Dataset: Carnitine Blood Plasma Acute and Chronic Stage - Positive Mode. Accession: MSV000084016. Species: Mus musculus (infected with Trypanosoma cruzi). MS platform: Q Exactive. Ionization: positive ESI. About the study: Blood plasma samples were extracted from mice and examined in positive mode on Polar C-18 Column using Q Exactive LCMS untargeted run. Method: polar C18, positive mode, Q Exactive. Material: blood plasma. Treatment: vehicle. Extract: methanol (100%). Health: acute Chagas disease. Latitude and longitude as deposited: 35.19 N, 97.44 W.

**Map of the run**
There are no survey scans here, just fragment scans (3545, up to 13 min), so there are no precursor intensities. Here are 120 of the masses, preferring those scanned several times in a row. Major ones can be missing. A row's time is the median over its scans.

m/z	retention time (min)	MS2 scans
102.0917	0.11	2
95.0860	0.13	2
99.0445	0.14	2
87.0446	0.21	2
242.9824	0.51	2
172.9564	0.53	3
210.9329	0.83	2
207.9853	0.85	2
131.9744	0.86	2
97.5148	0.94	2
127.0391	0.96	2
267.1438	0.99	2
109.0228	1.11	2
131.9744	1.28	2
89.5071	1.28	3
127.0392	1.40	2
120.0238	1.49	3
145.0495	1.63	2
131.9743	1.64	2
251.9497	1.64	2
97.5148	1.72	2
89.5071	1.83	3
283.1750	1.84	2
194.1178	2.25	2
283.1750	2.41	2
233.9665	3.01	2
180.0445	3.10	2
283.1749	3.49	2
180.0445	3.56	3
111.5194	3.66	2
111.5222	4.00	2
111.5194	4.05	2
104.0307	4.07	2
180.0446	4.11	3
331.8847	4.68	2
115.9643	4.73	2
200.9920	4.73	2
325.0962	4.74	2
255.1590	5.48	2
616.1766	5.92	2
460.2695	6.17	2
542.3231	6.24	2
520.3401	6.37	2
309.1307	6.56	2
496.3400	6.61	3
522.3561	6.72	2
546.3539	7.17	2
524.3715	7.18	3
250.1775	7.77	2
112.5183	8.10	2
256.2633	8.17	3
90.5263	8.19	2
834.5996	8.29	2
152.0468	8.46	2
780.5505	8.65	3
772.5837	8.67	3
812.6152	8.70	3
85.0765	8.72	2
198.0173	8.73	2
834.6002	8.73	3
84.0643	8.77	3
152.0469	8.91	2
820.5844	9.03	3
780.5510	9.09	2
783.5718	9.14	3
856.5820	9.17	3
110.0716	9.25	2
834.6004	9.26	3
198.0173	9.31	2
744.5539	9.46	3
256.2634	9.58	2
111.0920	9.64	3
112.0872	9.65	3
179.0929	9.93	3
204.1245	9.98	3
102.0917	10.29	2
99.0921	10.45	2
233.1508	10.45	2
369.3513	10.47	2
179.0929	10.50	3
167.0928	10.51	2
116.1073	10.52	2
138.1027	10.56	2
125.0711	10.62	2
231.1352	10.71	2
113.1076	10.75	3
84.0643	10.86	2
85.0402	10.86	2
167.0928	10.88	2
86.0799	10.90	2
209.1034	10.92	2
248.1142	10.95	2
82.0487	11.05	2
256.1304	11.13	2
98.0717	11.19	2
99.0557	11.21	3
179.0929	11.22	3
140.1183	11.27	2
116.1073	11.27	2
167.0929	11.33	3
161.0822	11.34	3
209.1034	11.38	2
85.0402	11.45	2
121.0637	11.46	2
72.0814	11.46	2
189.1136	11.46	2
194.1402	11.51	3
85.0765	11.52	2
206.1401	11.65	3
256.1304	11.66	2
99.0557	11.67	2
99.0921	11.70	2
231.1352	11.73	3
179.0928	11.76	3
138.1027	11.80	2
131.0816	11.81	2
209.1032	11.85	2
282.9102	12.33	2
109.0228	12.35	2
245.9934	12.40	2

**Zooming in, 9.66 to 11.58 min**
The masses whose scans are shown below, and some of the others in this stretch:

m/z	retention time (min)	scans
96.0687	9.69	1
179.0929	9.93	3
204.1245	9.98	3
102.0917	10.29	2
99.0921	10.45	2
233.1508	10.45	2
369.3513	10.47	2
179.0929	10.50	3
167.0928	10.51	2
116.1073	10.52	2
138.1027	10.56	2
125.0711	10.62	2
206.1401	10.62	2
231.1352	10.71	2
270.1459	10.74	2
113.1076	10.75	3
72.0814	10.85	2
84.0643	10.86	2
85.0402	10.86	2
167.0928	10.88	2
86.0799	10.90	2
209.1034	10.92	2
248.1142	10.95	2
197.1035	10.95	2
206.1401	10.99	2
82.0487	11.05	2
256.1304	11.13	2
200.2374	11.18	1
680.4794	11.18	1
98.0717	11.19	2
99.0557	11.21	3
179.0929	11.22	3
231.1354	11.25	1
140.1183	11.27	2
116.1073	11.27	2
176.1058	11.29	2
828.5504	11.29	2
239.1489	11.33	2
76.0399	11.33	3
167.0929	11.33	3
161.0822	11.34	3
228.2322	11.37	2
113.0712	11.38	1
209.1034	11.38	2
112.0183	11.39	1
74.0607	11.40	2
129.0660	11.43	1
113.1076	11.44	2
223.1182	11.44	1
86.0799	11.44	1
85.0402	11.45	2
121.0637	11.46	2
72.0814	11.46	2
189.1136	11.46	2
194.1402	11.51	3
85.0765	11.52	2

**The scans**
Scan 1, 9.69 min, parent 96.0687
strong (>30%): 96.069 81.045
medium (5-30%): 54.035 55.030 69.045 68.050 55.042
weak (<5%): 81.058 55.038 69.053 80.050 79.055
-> Small ions: 81.045 C4H5N2+, 69.045 C3H5N2+, 68.050 C4H6N+, 55.030 C2H3N2+, 54.035 C3H4N+.

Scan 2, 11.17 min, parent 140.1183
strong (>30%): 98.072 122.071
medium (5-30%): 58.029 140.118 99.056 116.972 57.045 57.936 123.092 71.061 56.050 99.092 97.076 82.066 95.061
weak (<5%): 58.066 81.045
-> Ion formula C7H14N3+; adduct and structure open.

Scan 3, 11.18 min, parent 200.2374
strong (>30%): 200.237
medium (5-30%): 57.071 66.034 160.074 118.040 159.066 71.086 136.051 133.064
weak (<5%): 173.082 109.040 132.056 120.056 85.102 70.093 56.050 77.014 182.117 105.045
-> Ion formula C13H30N+; adduct and structure open.

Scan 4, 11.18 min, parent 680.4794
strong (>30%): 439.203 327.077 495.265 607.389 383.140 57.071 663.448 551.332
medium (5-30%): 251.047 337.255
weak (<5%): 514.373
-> Likely Tris(2,4-di-tert-butylphenyl)phosphate, CC(C)(C)c1ccc(OP(=O)(Oc2ccc(C(C)(C)C)cc2C(C)(C)C)Oc2ccc(C(C)(C)C)cc2C(C)(C)C)c(C(C)(C)C)c1 (C42H63O4P, [M+NH4]+). Estimated probability 0.70. Likely class: Organic phosphoric acids and derivatives.
Peak assignments: m/z 551.332 C34H48O4P+ (C8H19N lost); m/z 495.265 C30H40O4P+ (C12H27N lost); m/z 439.203 C26H32O4P+; m/z 383.140 C22H24O4P+; m/z 337.255 C24H33O+; m/z 251.047 C12H12O4P+; m/z 57.071 C4H9+
Possible structures for C42H63O4P [M+NH4]+ (probability): 0.70 Tris(2,4-di-tert-butylphenyl)phosphate, CC(C)(C)c1ccc(OP(=O)(Oc2ccc(C(C)(C)C)cc2C(C)(C)C)Oc2ccc(C(C)(C)C)cc2C(C)(C)C)c(C(C)(C)C)c1; 0.30 not listed

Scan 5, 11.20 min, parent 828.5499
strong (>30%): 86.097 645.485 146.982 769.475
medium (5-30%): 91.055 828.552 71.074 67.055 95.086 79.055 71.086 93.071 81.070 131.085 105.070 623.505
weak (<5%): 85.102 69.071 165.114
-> Likely formula C46H80NO8P ([M+Na]+, ion C46H80NNaO8P+). Estimated probability 0.81. Likely class: Glycerophospholipids.
Peak assignments: m/z 828.552 precursor; m/z 165.114 C7H17O4+; m/z 146.982 C2H5NaO4P+; m/z 131.085 C10H11+; m/z 105.070 C8H9+; m/z 95.086 C7H11+; m/z 93.071 C7H9+; m/z 91.055 C7H7+; m/z 86.097 C5H12N+; m/z 85.102 C6H13+; m/z 81.070 C6H9+; m/z 79.055 C6H7+; m/z 71.086 C5H11+; m/z 69.071 C5H9+; m/z 67.055 C5H7+

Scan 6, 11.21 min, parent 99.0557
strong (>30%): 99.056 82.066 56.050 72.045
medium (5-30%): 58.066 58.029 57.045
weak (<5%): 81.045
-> Likely formula C4H6N2O ([M+H]+, ion C4H7N2O+).

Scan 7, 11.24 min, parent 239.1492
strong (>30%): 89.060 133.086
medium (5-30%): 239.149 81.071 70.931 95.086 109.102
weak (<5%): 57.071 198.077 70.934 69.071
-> Likely pentaethylene glycol, OCCOCCOCCOCCOCCO (C10H22O6, [M+H]+). Estimated probability 0.88. Likely class: Organooxygen compounds.
Peak assignments: m/z 239.149 precursor; m/z 133.086 C6H13O3+ (C4H10O3 lost); m/z 109.102 C8H13+; m/z 95.086 C7H11+; m/z 89.060 C4H9O2+ (C6H14O4 lost); m/z 81.071 C6H9+; m/z 69.071 C5H9+; m/z 57.071 C4H9+ (C6H14O6 lost)
Possible structures for C10H22O6 [M+H]+ (probability): 0.88 pentaethylene glycol, OCCOCCOCCOCCOCCO; 0.12 not listed

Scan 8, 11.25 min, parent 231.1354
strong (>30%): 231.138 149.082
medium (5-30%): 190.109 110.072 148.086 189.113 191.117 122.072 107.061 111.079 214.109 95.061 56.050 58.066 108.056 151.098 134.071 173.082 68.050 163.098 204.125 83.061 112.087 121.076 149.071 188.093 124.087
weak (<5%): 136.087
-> Losses from the precursor: NH3 to 214.109, HCN to 204.125. Tentative formulas, best first: C11H15N6+, score 0.73. Assuming C11H15N6+: assigned product ions: 214.109 C11H12N5+, 204.125 C10H14N5+, 190.109 C9H12N5+, 189.113 C10H13N4+, 188.093 C9H10N5+, 173.082 C9H9N4+, 163.098 C8H11N4+, 151.098 C7H11N4+, 149.082 C7H9N4+, 148.086 C8H10N3+, 136.087 C7H10N3+, 134.071 C7H8N3+, 124.087 C6H10N3+, 122.072 C6H8N3+, 121.076 C7H9N2+, 112.087 C5H10N3+, 110.072 C5H8N3+, 108.056 C5H6N3+, 107.061 C6H7N2+, 95.061 C5H7N2+, 83.061 C4H7N2+, 68.050 C4H6N+, 58.066 C3H8N+, 56.050 C3H6N+.

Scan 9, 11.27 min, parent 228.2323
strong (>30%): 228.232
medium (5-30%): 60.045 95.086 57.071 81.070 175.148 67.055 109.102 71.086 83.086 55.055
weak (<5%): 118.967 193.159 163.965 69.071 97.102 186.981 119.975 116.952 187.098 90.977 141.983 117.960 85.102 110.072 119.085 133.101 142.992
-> Likely formula C14H29NO ([M+H]+, ion C14H30NO+). Estimated probability 0.86.
Peak assignments: m/z 228.232 precursor; m/z 109.102 C8H13+; m/z 97.102 C7H13+ (C7H17NO lost); m/z 95.086 C7H11+; m/z 85.102 C6H13+ (C8H17NO lost); m/z 83.086 C6H11+ (C8H19NO lost); m/z 81.070 C6H9+; m/z 71.086 C5H11+ (C9H19NO lost); m/z 69.071 C5H9+ (C9H21NO lost); m/z 67.055 C5H7+; m/z 60.045 C2H6NO+ (C12H24 lost); m/z 57.071 C4H9+ (C10H21NO lost); m/z 55.055 C4H7+ (C10H23NO lost)
Possible structures for C14H29NO [M+H]+ (probability): 0.15 Tetradecanamide, CCCCCCCCCCCCCC(N)=O; 0.07 N-dodecylacetamide, CCCCCCCCCCCCNC(C)=O; 0.78 not listed

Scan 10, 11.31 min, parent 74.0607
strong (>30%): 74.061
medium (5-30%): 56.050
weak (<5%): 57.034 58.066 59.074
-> Ion formula C3H8NO+; adduct and structure open. Estimated probability 0.92.
Peak assignments: m/z 74.061 precursor; m/z 57.034 C3H5O+ (NH3 lost); m/z 56.050 C3H6N+ (H2O lost)
Possible structures for C3H7NO [M+H]+ (probability): 0.17 N-Methylacetamide, CNC(C)=O; 0.07 Acetone oxime, CC(C)=NO; 0.04 3-methylaziridin-2-ol, CC1NC1O; 0.03 Oxazolidine, C1COCN1; 0.69 not listed

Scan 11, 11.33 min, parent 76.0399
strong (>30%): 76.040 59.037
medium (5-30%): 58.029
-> Tentative composition C2H6NO2+. Estimated probability 0.67.
Peak assignments: m/z 76.040 precursor; m/z 58.029 C2H4NO+ (H2O lost)
Possible structures for C2H5NO2 [M+H]+ (probability): 0.11 N,N-dihydroxyethenamine, C=CN(O)O; 0.08 Glycine, NCC(=O)O; 0.06 Nitroethane, CC[N+](=O)[O-]; 0.05 2-hydroxyacetamide, NC(=O)CO; 0.04 Acetohydroxamic acid, CC(=O)NO; 0.66 not listed

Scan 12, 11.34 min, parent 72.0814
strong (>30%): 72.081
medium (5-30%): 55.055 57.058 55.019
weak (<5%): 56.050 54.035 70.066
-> Likely formula C4H9N ([M+H]+, ion C4H10N+). Estimated probability 0.90.
Peak assignments: m/z 72.081 precursor; m/z 56.050 C3H6N+ (CH4 lost); m/z 55.055 C4H7+ (NH3 lost)
Possible structures for C4H9N [M+H]+ (probability): 0.43 Pyrrolidine, C1CCNC1; 0.08 3-Buten-1-amine, C=CCCN; 0.03 cyclopropyl(methanidyl)azanium, [CH2-][NH2+]C1CC1; 0.46 not listed

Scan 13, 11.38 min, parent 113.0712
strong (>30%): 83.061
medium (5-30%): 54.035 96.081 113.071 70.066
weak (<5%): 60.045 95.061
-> Likely formula C5H8N2O ([M+H]+, ion C5H9N2O+). Estimated probability 0.76.
Peak assignments: m/z 113.071 precursor; m/z 95.061 C5H7N2+ (H2O lost); m/z 83.061 C4H7N2+ (CH2O lost); m/z 70.066 C4H8N+ (HNCO lost); m/z 60.045 C2H6NO+ (C3H3N lost); m/z 54.035 C3H4N+ (C2H5NO lost)

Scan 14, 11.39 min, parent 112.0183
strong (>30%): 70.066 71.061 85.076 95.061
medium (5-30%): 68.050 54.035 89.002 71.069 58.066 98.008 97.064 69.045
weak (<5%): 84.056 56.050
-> No confident match or formula.

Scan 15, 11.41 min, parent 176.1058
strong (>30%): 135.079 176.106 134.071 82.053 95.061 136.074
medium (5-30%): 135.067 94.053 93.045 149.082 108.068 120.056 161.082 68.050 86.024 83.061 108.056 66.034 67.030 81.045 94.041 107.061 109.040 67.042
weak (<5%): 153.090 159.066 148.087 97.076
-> Small ions: 134.071 C7H8N3+, 120.056 C6H6N3+, 107.061 C6H7N2+, 68.050 C4H6N+, 66.034 C4H4N+.

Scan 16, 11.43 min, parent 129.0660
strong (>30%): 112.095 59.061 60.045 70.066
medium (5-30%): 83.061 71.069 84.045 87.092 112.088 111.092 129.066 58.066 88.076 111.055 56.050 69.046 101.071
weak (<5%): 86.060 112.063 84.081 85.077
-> Ion formula C5H9N2O2+; adduct and structure open. Estimated probability 0.99.
Peak assignments: m/z 129.066 precursor; m/z 111.055 C5H7N2O+ (H2O lost); m/z 101.071 C4H9N2O+ (CO lost); m/z 86.060 C4H8NO+ (HNCO lost); m/z 85.077 C4H9N2+ (CO2 lost); m/z 84.045 C4H6NO+ (CH3NO lost); m/z 83.061 C4H7N2+ (CH2O2 lost); m/z 70.066 C4H8N+ (CHNO2 lost); m/z 69.046 C3H5N2+ (C2H4O2 lost); m/z 60.045 C2H6NO+ (C3H3NO lost); m/z 59.061 C2H7N2+ (C3H2O2 lost); m/z 58.066 C3H8N+ (C2HNO2 lost); m/z 56.050 C3H6N+ (C2H3NO2 lost)

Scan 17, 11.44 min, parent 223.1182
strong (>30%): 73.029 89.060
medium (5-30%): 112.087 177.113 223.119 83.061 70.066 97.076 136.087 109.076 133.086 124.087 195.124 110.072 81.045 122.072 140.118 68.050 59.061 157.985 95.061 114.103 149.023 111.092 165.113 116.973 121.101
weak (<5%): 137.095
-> Losses from the precursor: CH2O2 to 177.113. Small ions: 140.118 C7H14N3+, 136.087 C7H10N3+, 124.087 C6H10N3+, 122.072 C6H8N3+, 112.087 C5H10N3+, 111.092 C6H11N2+, 110.072 C5H8N3+, 109.076 C6H9N2+, 97.076 C5H9N2+, 95.061 C5H7N2+, 89.060 C4H9O2+, 83.061 C4H7N2+, 81.045 C4H5N2+, 73.029 C3H5O2+, 70.066 C4H8N+, 68.050 C4H6N+, 59.061 C2H7N2+. Commonly read as 89.060 (polyethylene glycol unit), 70.066 (proline immonium), though other structures fit. Tentative formulas, best first: C10H15N4O2+, score 0.23.

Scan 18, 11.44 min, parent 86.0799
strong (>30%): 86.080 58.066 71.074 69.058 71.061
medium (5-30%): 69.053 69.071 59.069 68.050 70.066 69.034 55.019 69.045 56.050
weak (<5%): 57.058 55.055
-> Losses from the precursor: NH3 to 69.053.

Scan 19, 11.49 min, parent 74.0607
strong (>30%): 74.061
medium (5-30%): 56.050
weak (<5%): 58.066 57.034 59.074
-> Ion formula C3H8NO+; adduct and structure open. Estimated probability 0.92.
Peak assignments: m/z 74.061 precursor; m/z 57.034 C3H5O+ (NH3 lost); m/z 56.050 C3H6N+ (H2O lost)
Possible structures for C3H7NO [M+H]+ (probability): 0.17 N-Methylacetamide, CNC(C)=O; 0.07 Acetone oxime, CC(C)=NO; 0.04 3-methylaziridin-2-ol, CC1NC1O; 0.03 Oxazolidine, C1COCN1; 0.69 not listed

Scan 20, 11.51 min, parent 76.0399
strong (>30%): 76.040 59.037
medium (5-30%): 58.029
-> Tentative composition C2H6NO2+. Estimated probability 0.67.
Peak assignments: m/z 76.040 precursor; m/z 58.029 C2H4NO+ (H2O lost)
Possible structures for C2H5NO2 [M+H]+ (probability): 0.11 N,N-dihydroxyethenamine, C=CN(O)O; 0.08 Glycine, NCC(=O)O; 0.06 Nitroethane, CC[N+](=O)[O-]; 0.05 2-hydroxyacetamide, NC(=O)CO; 0.04 Acetohydroxamic acid, CC(=O)NO; 0.66 not listed

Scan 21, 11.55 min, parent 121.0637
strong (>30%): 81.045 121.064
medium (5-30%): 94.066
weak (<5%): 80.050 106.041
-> Small ions: 81.045 C4H5N2+.

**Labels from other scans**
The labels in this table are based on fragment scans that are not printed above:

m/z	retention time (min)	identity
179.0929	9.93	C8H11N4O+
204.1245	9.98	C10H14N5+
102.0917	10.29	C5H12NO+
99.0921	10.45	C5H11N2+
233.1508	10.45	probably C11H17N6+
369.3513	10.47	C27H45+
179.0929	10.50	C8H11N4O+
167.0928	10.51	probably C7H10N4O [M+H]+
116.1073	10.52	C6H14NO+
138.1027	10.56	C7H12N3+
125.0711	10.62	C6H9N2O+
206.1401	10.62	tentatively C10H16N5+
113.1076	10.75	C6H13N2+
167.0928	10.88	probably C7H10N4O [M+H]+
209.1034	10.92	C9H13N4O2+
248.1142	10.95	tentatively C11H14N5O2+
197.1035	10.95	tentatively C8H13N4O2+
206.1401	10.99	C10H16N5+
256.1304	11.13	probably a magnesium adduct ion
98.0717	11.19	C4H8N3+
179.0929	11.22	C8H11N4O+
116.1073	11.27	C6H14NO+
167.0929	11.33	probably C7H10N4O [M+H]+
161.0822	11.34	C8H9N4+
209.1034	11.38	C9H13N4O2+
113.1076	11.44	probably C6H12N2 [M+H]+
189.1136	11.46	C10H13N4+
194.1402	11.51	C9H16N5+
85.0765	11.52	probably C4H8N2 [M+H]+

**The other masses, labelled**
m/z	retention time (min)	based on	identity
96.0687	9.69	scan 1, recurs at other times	no label (perhaps background, or a peak's tail)
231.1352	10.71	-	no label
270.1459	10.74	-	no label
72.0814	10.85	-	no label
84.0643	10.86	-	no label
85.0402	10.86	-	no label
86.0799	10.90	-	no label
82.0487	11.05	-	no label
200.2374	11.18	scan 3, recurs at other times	probably C13H30N+ (perhaps background, or a peak's tail)
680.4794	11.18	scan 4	likely Tris(2,4-di-tert-butylphenyl)phosphate, C42H63O4P [M+NH4]+, usually a lab contaminant
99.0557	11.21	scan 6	probably C4H6N2O [M+H]+
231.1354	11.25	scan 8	no label
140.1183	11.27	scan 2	probably C7H14N3+
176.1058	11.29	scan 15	no label
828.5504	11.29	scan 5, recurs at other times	probably C46H80NO8P [M+Na]+ (perhaps background, or a peak's tail)
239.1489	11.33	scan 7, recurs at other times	likely pentaethylene glycol, C10H22O6 [M+H]+, usually a lab contaminant (perhaps background, or a peak's tail)
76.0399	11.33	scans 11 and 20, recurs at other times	tentatively C2H6NO2+ (perhaps background, or a peak's tail)
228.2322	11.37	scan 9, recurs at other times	probably C14H29NO [M+H]+ (perhaps background, or a peak's tail)
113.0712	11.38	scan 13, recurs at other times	probably C5H8N2O [M+H]+ (perhaps background, or a peak's tail)
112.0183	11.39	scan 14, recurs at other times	no label (perhaps background, or a peak's tail)
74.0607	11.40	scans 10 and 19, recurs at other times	C3H8NO+ (perhaps background, or a peak's tail)
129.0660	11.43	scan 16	C5H9N2O2+
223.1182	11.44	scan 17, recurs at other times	no label (perhaps background, or a peak's tail)
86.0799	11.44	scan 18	no label
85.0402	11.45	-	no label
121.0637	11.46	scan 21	no label
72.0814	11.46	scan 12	probably C4H9N [M+H]+